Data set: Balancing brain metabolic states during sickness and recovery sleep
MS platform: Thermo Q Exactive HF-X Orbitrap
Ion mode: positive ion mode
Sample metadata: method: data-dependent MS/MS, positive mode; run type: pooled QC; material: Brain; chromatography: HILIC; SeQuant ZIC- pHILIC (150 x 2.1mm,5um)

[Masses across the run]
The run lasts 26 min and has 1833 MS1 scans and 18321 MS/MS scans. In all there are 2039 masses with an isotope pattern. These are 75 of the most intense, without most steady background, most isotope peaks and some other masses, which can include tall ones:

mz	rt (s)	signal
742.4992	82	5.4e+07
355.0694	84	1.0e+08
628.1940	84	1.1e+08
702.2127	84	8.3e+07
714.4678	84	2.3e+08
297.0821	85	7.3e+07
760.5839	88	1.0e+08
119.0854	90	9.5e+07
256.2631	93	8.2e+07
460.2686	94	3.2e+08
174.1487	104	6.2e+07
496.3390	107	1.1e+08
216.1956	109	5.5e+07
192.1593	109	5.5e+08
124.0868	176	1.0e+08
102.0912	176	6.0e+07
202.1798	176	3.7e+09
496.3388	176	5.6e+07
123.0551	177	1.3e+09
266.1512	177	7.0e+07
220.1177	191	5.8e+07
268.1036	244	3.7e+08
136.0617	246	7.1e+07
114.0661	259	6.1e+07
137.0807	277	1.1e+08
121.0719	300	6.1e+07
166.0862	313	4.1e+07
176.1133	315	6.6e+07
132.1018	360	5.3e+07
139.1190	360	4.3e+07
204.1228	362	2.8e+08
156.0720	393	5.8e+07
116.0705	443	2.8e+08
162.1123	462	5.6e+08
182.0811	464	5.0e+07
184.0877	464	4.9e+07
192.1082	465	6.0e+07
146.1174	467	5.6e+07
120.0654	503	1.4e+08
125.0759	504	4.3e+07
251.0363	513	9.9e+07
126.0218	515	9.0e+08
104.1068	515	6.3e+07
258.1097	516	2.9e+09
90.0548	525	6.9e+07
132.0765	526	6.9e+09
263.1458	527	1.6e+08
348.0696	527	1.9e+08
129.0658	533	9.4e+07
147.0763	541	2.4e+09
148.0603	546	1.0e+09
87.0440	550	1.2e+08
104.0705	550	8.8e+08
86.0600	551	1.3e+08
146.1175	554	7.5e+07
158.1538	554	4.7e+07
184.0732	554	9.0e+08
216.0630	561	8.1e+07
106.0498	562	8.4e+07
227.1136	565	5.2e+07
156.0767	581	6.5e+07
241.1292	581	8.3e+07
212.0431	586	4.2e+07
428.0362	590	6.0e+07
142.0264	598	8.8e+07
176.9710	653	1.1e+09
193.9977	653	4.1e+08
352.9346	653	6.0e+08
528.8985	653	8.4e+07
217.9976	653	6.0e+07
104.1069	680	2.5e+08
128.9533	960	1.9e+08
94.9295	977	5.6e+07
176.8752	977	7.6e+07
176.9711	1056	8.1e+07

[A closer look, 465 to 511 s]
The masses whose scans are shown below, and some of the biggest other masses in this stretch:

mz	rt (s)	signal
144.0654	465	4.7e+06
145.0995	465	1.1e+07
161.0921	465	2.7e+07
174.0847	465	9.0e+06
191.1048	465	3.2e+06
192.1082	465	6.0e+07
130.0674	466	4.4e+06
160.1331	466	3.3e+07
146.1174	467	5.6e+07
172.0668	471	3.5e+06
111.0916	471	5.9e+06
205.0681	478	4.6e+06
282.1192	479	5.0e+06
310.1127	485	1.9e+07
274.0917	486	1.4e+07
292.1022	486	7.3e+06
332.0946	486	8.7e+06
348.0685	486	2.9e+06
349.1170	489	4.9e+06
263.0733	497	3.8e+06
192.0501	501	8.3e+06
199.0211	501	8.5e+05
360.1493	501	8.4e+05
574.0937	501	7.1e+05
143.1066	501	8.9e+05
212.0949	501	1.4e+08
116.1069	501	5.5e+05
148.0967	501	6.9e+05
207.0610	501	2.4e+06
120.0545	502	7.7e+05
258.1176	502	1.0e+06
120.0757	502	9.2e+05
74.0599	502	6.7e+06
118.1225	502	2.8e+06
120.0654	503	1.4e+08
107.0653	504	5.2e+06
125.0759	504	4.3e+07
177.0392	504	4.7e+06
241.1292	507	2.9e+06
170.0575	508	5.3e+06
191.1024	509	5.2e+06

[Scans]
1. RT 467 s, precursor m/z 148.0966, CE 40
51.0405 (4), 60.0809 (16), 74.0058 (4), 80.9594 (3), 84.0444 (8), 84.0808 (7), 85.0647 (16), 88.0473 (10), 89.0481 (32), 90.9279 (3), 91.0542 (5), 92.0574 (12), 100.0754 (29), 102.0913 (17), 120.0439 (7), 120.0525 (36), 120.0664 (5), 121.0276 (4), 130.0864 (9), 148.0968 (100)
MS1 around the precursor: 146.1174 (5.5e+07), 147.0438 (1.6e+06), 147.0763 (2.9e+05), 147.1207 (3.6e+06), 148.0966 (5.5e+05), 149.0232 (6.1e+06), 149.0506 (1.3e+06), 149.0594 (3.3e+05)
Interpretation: Mass differences fit H2O to 130.0864, C2H4 to 120.0664, CH2O2 to 102.0913, CH2O2 + H2O to 84.0808. Fragments: 102.0913 C5H12NO+, 100.0754 C5H10NO+. Composition C6H14NO3+; not identified further.

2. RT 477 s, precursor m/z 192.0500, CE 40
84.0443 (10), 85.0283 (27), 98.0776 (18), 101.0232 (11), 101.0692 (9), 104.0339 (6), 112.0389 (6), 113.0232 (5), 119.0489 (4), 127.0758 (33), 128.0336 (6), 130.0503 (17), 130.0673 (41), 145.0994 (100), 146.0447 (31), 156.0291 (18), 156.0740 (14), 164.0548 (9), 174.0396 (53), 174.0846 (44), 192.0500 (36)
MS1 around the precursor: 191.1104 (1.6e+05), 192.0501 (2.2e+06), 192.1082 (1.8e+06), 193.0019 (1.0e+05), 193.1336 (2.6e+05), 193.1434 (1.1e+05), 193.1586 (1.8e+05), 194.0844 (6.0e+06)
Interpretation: Mass differences fit H2O to 174.0396, 2 H2O to 156.0291, CH2O2 to 146.0447. Composition C6H10NO6+; not identified further. This scan alone may not settle the call. Much of the strong signal is not assigned to this ion.

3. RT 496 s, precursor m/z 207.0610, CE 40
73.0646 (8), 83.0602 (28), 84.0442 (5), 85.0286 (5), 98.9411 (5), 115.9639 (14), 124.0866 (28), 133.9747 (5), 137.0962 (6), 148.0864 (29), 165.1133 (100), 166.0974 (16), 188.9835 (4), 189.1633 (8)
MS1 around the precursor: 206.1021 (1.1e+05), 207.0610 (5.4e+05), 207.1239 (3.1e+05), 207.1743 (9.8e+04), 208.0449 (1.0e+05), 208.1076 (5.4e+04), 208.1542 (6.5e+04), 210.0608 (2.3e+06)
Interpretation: Assigned ions: 85.0286 C4H5O2+, 84.0442 C4H6NO+, 83.0602 C4H7N2+, 73.0646 C4H9O+. Tentative composition C6H11N2O6+. Much of the strong signal is not assigned to this ion.

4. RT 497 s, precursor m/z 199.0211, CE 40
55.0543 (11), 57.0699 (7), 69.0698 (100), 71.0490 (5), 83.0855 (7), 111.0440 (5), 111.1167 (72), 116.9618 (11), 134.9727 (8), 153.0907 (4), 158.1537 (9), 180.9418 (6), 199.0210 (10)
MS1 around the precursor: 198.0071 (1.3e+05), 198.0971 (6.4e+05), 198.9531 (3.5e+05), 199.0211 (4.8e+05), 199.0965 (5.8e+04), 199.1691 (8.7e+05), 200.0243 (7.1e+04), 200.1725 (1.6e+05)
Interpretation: Composition C6H8NaO6+; not identified further. Another ion of the same compound would help confirm this. Much of the strong signal is not assigned to this ion. The spectrum may be mixed.

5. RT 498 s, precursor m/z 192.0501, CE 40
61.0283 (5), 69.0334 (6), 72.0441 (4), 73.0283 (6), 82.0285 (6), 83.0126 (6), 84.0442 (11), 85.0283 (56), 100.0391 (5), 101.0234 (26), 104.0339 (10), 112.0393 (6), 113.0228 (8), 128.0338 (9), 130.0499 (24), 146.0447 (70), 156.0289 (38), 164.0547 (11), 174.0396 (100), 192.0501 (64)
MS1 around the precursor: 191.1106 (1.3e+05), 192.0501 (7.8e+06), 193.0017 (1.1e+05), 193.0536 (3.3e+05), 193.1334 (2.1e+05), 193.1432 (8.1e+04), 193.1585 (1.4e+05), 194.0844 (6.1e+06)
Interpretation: Fragments: 174.0396 C6H8NO5+, 146.0447 C5H8NO4+. Composition C6H10NO6+; not identified further.

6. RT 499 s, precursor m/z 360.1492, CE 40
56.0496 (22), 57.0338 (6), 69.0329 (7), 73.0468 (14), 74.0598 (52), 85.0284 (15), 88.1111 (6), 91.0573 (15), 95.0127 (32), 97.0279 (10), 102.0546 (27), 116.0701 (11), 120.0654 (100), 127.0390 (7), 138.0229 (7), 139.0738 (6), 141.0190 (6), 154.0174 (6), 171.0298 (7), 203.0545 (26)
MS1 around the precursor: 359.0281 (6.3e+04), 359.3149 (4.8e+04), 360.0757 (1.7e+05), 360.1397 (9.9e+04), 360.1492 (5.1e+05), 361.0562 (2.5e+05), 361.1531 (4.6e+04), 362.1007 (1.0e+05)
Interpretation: By mass alone: 120.0654 C4H10NO3+, 102.0546 C4H8NO2+, 95.0127 C5H3O2+, 74.0598 C3H8NO+, 56.0496 C3H6N+. Formula: undetermined. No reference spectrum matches.

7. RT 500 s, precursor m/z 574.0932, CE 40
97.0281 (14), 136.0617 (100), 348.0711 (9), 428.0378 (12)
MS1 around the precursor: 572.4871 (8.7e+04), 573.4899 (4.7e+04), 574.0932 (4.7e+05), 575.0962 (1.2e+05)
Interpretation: Fragments: 136.0617 C5H6N5+, 97.0281 C5H5O2+. Likely formula C16H25N5O14P2 ([M+H]+, ion C16H26N5O14P2+). Likely class: Purine nucleotides.
Ranked candidates for C16H25N5O14P2 [M+H]+:
- CC1OC(OP(=O)(O)OP(=O)(O)OCC2OC(n3cnc4c(N)ncnc43)C(O)C2O)C(O)C(O)C1O (0.17)
- CC(OP(=O)(OCC1OC(n2cnc3c(N)ncnc32)C(O)C1O)OP(=O)(O)O)C(O)C(O)C(O)C=O (0.04)
- something else (0.79)

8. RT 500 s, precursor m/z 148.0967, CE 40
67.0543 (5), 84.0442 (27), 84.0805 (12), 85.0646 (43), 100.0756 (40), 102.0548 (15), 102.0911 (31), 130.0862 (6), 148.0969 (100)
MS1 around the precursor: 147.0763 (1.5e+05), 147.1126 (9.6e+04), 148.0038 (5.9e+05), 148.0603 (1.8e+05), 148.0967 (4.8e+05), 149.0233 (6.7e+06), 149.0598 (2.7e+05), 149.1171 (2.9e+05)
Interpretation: Fragments: 100.0756 C5H10NO+, 85.0646 C5H9O+. Composition C6H14NO3+; not identified further. Likely class: Carboxylic acids and derivatives.

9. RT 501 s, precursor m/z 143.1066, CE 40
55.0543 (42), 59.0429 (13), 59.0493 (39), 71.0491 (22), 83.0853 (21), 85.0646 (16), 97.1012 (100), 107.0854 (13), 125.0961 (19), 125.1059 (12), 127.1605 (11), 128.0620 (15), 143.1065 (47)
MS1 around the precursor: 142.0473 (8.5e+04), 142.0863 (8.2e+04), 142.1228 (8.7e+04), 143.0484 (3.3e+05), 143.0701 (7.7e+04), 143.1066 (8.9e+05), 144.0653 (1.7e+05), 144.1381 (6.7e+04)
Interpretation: Fragment formulas: 125.0961 C8H13O+, 97.1012 C7H13+, 83.0853 C6H11+, 71.0491 C4H7O+, 59.0493 C3H7O+, 55.0543 C4H7+. Likely formula C8H14O2 ([M+H]+, ion C8H15O2+).

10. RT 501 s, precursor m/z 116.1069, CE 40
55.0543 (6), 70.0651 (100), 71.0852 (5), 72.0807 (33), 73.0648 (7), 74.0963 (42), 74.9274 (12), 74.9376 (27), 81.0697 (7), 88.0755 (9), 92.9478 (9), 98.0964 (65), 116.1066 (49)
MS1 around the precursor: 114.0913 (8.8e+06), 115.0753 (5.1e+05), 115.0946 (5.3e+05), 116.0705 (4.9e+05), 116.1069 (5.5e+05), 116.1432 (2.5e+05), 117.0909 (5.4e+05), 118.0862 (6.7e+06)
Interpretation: Fragment formulas: 98.0964 C6H12N+, 74.0963 C4H12N+, 70.0651 C4H8N+. Composition C6H14NO+; not identified further.

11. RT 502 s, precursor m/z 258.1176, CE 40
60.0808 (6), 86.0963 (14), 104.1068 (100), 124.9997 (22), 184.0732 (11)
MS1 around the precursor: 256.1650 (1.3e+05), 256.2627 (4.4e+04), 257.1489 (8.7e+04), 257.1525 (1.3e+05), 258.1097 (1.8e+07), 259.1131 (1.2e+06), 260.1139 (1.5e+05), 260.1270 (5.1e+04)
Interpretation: By mass alone: 104.1068 C5H14NO+, 86.0963 C5H12N+, 60.0808 C3H10N+. Often a marker: 104.1068 (choline); isomers are possible. Ranked ion formulas (unconfirmed): C8H20NO8+, score 0.17. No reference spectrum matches. The spectrum may be mixed.

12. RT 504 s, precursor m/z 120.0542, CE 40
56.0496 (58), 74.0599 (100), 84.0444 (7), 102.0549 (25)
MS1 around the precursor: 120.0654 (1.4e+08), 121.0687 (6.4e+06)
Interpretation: By mass alone: 74.0599 C3H8NO+, 56.0496 C3H6N+. Formula: undetermined. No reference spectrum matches. The spectrum may be mixed.

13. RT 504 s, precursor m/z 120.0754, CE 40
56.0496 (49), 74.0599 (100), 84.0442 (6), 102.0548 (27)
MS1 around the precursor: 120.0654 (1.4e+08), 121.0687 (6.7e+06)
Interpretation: By mass alone: 74.0599 C3H8NO+. Formula: undetermined. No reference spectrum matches. The spectrum may be mixed.

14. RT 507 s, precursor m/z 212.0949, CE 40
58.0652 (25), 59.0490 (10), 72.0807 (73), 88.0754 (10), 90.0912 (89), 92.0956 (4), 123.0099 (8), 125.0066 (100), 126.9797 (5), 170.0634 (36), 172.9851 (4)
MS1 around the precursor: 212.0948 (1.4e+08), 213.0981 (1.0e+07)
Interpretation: Assigned product ions: 90.0912 C4H12NO+, 72.0807 C4H10N+. Likely formula C7H17NO4S ([M+H]+, ion C7H18NO4S+). Likely class: Organic sulfonic acids and derivatives.
Ranked candidates for C7H17NO4S [M+H]+:
- C[N+](C)(CCO)CCCS(=O)(=O)[O-] (0.34)
- CCN(CCO)CCCS(=O)(=O)O (in silico) (0.04)
- something else (0.62)

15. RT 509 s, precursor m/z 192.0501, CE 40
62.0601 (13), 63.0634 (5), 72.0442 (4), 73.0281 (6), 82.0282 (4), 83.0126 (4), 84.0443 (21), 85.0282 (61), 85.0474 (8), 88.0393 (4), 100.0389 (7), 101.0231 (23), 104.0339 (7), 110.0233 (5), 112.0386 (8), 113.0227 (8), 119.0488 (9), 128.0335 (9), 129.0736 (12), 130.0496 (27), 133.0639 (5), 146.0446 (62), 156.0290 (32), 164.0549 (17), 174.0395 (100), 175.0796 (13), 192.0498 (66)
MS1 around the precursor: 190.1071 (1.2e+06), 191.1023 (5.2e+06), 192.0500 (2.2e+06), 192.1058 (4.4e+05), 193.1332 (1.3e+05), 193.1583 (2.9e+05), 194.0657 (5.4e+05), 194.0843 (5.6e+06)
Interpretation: Assigned product ions: 174.0395 C6H8NO5+, 146.0446 C5H8NO4+, 85.0282 C4H5O2+. Composition C6H10NO6+; not identified further.

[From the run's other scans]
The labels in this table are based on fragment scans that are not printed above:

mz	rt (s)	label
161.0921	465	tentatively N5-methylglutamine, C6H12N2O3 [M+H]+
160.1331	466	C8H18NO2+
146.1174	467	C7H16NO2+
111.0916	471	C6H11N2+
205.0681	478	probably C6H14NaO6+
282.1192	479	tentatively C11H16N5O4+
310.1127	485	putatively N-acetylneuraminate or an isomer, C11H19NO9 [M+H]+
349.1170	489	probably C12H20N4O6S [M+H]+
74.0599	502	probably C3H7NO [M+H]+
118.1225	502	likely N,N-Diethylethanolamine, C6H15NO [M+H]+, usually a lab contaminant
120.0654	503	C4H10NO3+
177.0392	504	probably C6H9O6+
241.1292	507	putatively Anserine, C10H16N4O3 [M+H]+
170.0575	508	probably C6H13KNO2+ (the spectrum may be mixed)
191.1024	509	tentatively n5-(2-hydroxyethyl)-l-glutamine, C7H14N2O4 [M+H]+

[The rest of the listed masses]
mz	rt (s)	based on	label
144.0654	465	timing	probably [M+H-NH3]+ of the molecule that gives 161.0921 (tentatively N5-methylglutamine)
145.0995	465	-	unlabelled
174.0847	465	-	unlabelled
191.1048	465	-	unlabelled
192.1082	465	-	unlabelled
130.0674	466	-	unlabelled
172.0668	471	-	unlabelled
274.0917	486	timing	probably [M+H-2H2O]+ of the molecule that gives 310.1127 (putatively N-acetylneuraminate or an isomer)
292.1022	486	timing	probably [M+H-H2O]+ of the molecule that gives 310.1127 (putatively N-acetylneuraminate or an isomer)
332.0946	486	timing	probably [M+Na]+ of the molecule that gives 310.1127 (putatively N-acetylneuraminate or an isomer)
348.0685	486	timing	probably [M+K]+ of the molecule that gives 310.1127 (putatively N-acetylneuraminate or an isomer)
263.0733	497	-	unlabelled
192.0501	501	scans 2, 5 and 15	probably C6H10NO6+ (the spectrum may be mixed)
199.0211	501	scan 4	probably C6H8NaO6+ (the spectrum may be mixed)
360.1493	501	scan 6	unlabelled
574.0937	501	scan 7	probably C16H25N5O14P2 [M+H]+
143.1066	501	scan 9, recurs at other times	probably C8H14O2 [M+H]+ (perhaps background, or a peak's tail)
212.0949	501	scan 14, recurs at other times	probably C7H17NO4S [M+H]+ (perhaps background, or a peak's tail)
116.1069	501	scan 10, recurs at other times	C6H14NO+ (perhaps background, or a peak's tail)
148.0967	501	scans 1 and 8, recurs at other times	probably C6H14NO3+ (perhaps background, or a peak's tail)
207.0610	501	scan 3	tentatively C6H11N2O6+ (the spectrum may be mixed)
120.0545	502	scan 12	unlabelled
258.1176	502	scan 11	unlabelled
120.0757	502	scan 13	unlabelled
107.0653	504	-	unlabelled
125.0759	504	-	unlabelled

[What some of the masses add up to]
- At 465 s, 2 masses probably come from one molecule, tentatively N5-methylglutamine (C6H12N2O3): 161.0921 [M+H]+ and 144.0654 [M+H-NH3]+.
- At 485 s, 5 masses probably come from one molecule, putatively N-acetylneuraminate or an isomer (C11H19NO9): 310.1127 [M+H]+, 332.0946 [M+Na]+, 348.0685 [M+K]+, 292.1022 [M+H-H2O]+ and 274.0917 [M+H-2H2O]+.